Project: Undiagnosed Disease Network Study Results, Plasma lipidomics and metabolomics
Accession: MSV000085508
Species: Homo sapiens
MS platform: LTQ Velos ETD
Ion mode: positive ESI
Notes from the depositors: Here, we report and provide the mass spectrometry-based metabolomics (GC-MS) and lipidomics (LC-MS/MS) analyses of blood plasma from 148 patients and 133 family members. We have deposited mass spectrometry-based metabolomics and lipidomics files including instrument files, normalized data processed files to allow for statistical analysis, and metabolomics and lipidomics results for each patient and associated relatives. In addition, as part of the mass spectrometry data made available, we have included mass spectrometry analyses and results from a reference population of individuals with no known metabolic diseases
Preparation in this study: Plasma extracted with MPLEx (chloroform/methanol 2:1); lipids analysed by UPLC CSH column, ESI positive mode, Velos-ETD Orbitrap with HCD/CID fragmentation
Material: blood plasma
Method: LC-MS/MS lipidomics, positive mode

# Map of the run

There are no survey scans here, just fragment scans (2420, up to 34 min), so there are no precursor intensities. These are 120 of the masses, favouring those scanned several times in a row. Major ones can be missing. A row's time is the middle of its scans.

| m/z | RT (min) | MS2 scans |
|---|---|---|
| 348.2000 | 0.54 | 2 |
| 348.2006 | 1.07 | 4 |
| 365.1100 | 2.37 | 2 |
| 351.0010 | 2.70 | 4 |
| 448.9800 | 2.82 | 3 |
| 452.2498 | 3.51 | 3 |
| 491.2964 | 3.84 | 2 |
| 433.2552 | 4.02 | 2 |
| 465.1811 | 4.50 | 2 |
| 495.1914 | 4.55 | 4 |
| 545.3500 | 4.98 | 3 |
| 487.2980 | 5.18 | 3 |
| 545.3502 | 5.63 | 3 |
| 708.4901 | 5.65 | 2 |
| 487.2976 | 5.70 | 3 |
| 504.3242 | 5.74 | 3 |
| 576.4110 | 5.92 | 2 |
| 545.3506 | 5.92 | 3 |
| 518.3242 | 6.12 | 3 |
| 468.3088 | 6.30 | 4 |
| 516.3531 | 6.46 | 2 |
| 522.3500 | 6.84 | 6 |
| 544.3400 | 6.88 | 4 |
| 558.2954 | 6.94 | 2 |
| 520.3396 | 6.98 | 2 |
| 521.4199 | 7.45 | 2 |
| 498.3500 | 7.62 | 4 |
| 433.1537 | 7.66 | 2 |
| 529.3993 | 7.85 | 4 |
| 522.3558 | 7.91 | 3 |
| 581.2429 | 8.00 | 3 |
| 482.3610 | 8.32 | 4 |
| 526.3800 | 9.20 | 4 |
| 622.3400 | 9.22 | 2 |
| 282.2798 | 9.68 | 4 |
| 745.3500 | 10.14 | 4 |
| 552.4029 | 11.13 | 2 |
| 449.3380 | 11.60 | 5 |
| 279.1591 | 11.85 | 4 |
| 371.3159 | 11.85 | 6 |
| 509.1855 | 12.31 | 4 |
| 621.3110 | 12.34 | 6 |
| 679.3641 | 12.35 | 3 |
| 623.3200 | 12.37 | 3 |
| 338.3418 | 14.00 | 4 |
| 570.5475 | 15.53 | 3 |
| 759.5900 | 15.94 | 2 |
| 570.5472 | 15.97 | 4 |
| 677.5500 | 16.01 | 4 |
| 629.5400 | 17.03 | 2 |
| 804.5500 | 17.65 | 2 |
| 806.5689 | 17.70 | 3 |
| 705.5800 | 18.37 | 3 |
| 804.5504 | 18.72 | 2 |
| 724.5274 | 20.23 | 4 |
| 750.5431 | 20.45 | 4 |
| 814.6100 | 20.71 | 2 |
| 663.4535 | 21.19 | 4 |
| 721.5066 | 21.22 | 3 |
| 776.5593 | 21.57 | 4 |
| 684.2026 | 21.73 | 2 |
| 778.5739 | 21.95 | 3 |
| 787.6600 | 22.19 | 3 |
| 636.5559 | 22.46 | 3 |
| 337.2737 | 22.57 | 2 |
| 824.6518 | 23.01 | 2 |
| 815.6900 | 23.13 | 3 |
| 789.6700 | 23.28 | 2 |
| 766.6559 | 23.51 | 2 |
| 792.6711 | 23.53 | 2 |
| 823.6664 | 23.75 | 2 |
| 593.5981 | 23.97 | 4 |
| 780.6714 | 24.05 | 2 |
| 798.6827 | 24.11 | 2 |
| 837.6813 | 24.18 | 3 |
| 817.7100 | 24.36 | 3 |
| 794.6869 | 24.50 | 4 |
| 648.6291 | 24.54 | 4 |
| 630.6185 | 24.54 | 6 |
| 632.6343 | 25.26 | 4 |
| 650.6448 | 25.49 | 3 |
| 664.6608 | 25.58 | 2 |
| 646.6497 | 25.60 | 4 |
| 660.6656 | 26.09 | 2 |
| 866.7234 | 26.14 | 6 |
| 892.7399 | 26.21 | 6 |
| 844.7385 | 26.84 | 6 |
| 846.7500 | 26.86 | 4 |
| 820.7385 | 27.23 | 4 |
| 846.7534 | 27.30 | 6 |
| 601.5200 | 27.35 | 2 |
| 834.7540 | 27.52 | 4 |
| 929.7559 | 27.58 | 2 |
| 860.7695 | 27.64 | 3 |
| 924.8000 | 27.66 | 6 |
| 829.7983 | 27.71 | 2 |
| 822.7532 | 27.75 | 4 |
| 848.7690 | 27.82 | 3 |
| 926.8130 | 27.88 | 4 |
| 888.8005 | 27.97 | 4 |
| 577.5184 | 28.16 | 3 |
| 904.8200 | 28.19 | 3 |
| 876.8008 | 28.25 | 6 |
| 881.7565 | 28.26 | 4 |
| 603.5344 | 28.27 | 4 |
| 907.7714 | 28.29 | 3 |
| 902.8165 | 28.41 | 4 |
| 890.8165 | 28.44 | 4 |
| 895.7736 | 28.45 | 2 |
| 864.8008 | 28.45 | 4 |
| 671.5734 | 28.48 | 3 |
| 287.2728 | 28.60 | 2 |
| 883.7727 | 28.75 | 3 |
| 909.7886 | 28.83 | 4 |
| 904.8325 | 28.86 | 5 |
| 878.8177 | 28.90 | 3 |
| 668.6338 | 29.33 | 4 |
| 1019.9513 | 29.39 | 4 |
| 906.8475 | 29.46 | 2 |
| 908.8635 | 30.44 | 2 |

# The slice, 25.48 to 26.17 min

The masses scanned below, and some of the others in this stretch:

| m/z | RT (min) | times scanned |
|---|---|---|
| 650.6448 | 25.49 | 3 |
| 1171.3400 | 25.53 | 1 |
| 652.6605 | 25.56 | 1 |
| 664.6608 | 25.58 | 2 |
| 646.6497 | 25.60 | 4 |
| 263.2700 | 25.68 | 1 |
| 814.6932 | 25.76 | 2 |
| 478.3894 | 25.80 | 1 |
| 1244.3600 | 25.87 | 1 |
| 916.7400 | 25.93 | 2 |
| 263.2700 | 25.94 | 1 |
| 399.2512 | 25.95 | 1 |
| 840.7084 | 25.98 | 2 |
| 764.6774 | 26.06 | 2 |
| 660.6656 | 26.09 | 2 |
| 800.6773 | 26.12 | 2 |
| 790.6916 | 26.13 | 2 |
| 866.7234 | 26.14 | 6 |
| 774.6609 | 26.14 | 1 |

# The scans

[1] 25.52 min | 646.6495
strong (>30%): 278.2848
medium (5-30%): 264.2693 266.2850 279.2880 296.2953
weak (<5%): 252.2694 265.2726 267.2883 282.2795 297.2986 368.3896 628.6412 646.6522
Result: Composition C43H84NO2+; not identified further. Confidence 0.99. Class: Sphingolipids.
Peak assignments: m/z 646.6522 C43H84NO2+ (precursor); m/z 296.2953 C19H38NO+; m/z 278.2848 C19H36N+; m/z 266.2850 C18H36N+; m/z 264.2693 C18H34N+

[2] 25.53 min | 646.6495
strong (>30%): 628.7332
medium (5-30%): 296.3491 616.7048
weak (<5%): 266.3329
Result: Composition C43H84NO2+; not identified further. This scan alone may not settle the call. Much of the strong signal is not assigned to this ion.

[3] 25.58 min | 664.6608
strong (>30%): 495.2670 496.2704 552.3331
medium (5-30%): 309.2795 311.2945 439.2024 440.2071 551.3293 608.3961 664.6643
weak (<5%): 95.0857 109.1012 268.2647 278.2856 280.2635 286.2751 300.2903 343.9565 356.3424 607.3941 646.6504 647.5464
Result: Ion formula probably C43H86NO3+. Much of the strong signal is not assigned to this ion.

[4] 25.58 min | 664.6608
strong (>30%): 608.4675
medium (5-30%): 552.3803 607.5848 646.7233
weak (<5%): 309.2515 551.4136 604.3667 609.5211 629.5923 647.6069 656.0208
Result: Ion formula probably C43H86NO3+. This scan alone may not settle the call. Much of the strong signal is not assigned to this ion.

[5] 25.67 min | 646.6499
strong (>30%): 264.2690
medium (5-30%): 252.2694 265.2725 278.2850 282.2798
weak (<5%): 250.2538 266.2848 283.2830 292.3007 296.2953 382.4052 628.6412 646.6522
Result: [M+H-H2O]+ of Cer 18:1;O2/25:0, C43H85NO3 (rule-based lipid annotation).
Peak assignments: m/z 646.6522 C43H84NO2+ (precursor); m/z 292.3007 C20H38N+; m/z 282.2798 C18H36NO+; m/z 278.2850 C19H36N+; m/z 264.2690 C18H34N+; m/z 252.2694 C17H34N+

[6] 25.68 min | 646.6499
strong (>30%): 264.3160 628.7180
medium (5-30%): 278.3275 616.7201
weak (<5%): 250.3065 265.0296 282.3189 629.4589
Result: Likely inorganic or metal-containing ion. Confidence 0.80.

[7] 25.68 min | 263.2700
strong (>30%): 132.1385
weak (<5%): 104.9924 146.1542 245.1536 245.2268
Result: Ion formula probably C14H35N2O2+. Confidence 0.74.
Peak assignments: m/z 132.1385 C7H18NO+

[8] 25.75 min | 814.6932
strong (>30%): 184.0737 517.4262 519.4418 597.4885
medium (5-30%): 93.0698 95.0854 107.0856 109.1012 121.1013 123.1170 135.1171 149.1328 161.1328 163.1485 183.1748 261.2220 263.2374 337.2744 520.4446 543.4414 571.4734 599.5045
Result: Lipid: TG 48:5 (C51H88O6, [M+NH4]+).
Peak assignments: m/z 599.5045 C39H67O4+; m/z 597.4885 C39H65O4+; m/z 571.4734 C37H63O4+; m/z 543.4414 C35H59O4+; m/z 519.4418 C33H59O4+; m/z 517.4262 C33H57O4+; m/z 337.2744 C21H37O3+; m/z 263.2374 C18H31O+; m/z 261.2220 C18H29O+; m/z 183.1748 C12H23O+; m/z 163.1485 C12H19+; m/z 161.1328 C12H17+; m/z 149.1328 C11H17+; m/z 135.1171 C10H15+; m/z 123.1170 C9H15+; m/z 121.1013 C9H13+; m/z 109.1012 C8H13+; m/z 107.0856 C8H11+; m/z 95.0854 C7H11+; m/z 93.0698 C7H9+

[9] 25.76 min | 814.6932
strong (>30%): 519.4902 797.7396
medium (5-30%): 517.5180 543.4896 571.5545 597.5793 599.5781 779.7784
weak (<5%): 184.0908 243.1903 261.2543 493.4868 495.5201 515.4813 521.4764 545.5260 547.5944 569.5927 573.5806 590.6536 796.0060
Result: Ion formula probably C51H92NO6+. This scan alone may not settle the call.

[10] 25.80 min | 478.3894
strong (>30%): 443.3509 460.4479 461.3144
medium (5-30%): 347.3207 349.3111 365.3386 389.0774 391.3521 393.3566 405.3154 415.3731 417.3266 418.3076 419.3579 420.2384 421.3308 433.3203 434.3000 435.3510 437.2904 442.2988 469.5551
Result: Ion formula probably C29H52NO4+. This scan alone may not settle the call.

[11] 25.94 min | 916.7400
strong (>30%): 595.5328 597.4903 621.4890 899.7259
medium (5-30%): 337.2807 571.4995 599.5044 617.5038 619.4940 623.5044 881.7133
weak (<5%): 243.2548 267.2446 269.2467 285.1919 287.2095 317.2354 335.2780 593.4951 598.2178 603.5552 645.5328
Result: Ion formula probably C59H98NO6+. Confidence 0.84. Class: Glycerolipids.
Peak assignments: m/z 623.5044 C41H67O4+; m/z 621.4890 C41H65O4+; m/z 619.4940 C38H67O6+; m/z 599.5044 C39H67O4+; m/z 597.4903 C39H65O4+

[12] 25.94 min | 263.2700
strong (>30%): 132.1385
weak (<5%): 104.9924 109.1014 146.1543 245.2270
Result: Ion formula probably C14H35N2O2+. Confidence 0.74.
Peak assignments: m/z 132.1385 C7H18NO+

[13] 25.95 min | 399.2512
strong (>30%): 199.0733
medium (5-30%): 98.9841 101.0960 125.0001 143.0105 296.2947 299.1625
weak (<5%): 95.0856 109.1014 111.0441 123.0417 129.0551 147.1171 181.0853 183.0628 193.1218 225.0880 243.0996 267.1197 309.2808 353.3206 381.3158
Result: Tentative: Tri(butoxyethyl)phosphate (C18H39O7P, [M+H]+), CCCCOCCOP(=O)(OCCOCCCC)OCCOCCCC, or a close isomer. Compound class: Organic acids and derivatives > Organic phosphoric acids and derivatives.
Peak assignments: m/z 299.1625 C12H28O6P+; m/z 243.0996 C8H20O6P+; m/z 225.0880 C8H18O5P+; m/z 199.0733 C6H16O5P+; m/z 143.0105 C2H8O5P+; m/z 125.0001 C2H6O4P+

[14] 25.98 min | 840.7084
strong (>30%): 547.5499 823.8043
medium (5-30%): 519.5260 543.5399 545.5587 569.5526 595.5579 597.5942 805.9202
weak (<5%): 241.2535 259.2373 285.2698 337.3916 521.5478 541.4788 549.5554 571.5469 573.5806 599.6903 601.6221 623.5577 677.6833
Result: Ion formula probably C53H94NO6+. This scan alone may not settle the call.

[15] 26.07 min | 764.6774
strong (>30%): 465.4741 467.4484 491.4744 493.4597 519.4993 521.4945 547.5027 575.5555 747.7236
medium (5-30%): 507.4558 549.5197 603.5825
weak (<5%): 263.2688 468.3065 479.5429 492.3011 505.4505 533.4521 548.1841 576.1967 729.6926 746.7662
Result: Ion formula probably C47H90NO6+.

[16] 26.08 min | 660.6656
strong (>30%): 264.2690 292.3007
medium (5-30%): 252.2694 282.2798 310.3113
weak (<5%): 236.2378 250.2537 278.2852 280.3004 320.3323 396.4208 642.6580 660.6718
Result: Cer 44:1;O2, C44H87NO3, [M+H-H2O]+; ceramide by its class-specific fragments.
Peak assignments: m/z 660.6718 C44H86NO2+ (precursor); m/z 310.3113 C20H40NO+; m/z 292.3007 C20H38N+; m/z 282.2798 C18H36NO+; m/z 280.3004 C19H38N+; m/z 264.2690 C18H34N+; m/z 252.2694 C17H34N+

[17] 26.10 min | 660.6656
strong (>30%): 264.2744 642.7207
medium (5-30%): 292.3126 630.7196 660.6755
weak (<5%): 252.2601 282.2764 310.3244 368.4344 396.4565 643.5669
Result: Composition C44H86NO2+; not identified further. This scan alone may not settle the call. Much of the strong signal is not assigned to this ion.

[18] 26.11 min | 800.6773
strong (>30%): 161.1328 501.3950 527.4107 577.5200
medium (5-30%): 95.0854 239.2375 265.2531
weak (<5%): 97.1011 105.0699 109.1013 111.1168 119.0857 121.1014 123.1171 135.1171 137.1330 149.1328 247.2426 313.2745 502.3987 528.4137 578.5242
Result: Ion formula probably C50H90NO6+.
Peak assignments: m/z 577.5200 C37H69O4+; m/z 527.4107 C34H55O4+; m/z 501.3950 C32H53O4+; m/z 265.2531 C18H33O+; m/z 239.2375 C16H31O+; m/z 161.1328 C12H17+; m/z 109.1013 C8H13+; m/z 95.0854 C7H11+

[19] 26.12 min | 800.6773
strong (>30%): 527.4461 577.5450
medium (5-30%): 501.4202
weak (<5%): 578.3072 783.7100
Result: Composition C50H90NO6+; not identified further. Confidence 0.94. Class: Glycerolipids. This scan alone may not settle the call.
Peak assignments: m/z 527.4461 C35H59O3+; m/z 501.4202 C32H55NO3+•

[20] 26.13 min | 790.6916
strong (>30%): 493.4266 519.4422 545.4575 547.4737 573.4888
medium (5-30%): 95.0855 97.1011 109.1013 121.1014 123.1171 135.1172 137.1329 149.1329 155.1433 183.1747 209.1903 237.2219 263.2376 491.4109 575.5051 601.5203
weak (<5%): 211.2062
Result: Level 3: TG 46:3 | C49H88O6 | [M+NH4]+.
Peak assignments: m/z 601.5203 C39H69O4+; m/z 575.5051 C37H67O4+; m/z 573.4888 C37H65O4+; m/z 547.4737 C35H63O4+; m/z 545.4575 C35H61O4+; m/z 519.4422 C33H59O4+; m/z 493.4266 C31H57O4+; m/z 491.4109 C31H55O4+; m/z 263.2376 C18H31O+; m/z 237.2219 C16H29O+; m/z 211.2062 C14H27O+; m/z 209.1903 C14H25O+; m/z 183.1747 C12H23O+; m/z 155.1433 C10H19O+; m/z 149.1329 C11H17+; m/z 137.1329 C10H17+; m/z 135.1172 C10H15+; m/z 123.1171 C9H15+; m/z 121.1014 C9H13+; m/z 109.1013 C8H13+; m/z 97.1011 C7H13+; m/z 95.0855 C7H11+

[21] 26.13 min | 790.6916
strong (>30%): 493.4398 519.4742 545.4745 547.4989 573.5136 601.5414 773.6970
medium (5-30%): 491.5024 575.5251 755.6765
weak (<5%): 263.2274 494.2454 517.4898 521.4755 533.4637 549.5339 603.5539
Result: Composition C49H92NO6+; not identified further. This scan alone may not settle the call.

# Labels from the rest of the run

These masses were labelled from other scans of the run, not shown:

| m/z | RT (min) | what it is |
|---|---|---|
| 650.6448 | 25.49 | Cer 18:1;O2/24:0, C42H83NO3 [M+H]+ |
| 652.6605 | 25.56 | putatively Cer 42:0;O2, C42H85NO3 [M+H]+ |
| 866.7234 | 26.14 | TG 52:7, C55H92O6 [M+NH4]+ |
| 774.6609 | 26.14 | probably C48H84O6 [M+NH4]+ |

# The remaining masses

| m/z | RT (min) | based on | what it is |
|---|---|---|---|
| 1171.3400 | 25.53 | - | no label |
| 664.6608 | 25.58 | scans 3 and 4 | tentatively C43H86NO3+ (the spectrum may be mixed) |
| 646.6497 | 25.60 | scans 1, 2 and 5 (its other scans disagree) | Cer 18:1;O2/25:0, C43H85NO3 [M+H-H2O]+ |
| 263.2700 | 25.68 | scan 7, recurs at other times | tentatively C14H35N2O2+ (perhaps background, or a peak's tail) |
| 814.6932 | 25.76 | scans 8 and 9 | TG 48:5, C51H88O6 [M+NH4]+ |
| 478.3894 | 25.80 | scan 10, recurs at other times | tentatively C29H52NO4+ (perhaps background, or a peak's tail) |
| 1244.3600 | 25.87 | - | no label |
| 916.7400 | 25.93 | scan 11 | tentatively C59H98NO6+ |
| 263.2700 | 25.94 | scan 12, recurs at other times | tentatively C14H35N2O2+ (perhaps background, or a peak's tail) |
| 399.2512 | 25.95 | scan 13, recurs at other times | tentatively Tri(butoxyethyl)phosphate or an isomer, C18H39O7P [M+H]+, usually a lab contaminant (perhaps background, or a peak's tail) |
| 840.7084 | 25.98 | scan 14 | tentatively C53H94NO6+ |
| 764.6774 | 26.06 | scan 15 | tentatively C47H90NO6+ |
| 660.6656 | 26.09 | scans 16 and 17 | Cer 44:1;O2, C44H87NO3 [M+H-H2O]+ |
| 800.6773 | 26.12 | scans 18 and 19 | tentatively C50H90NO6+ |
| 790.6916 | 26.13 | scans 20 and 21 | TG 46:3, C49H88O6 [M+NH4]+ |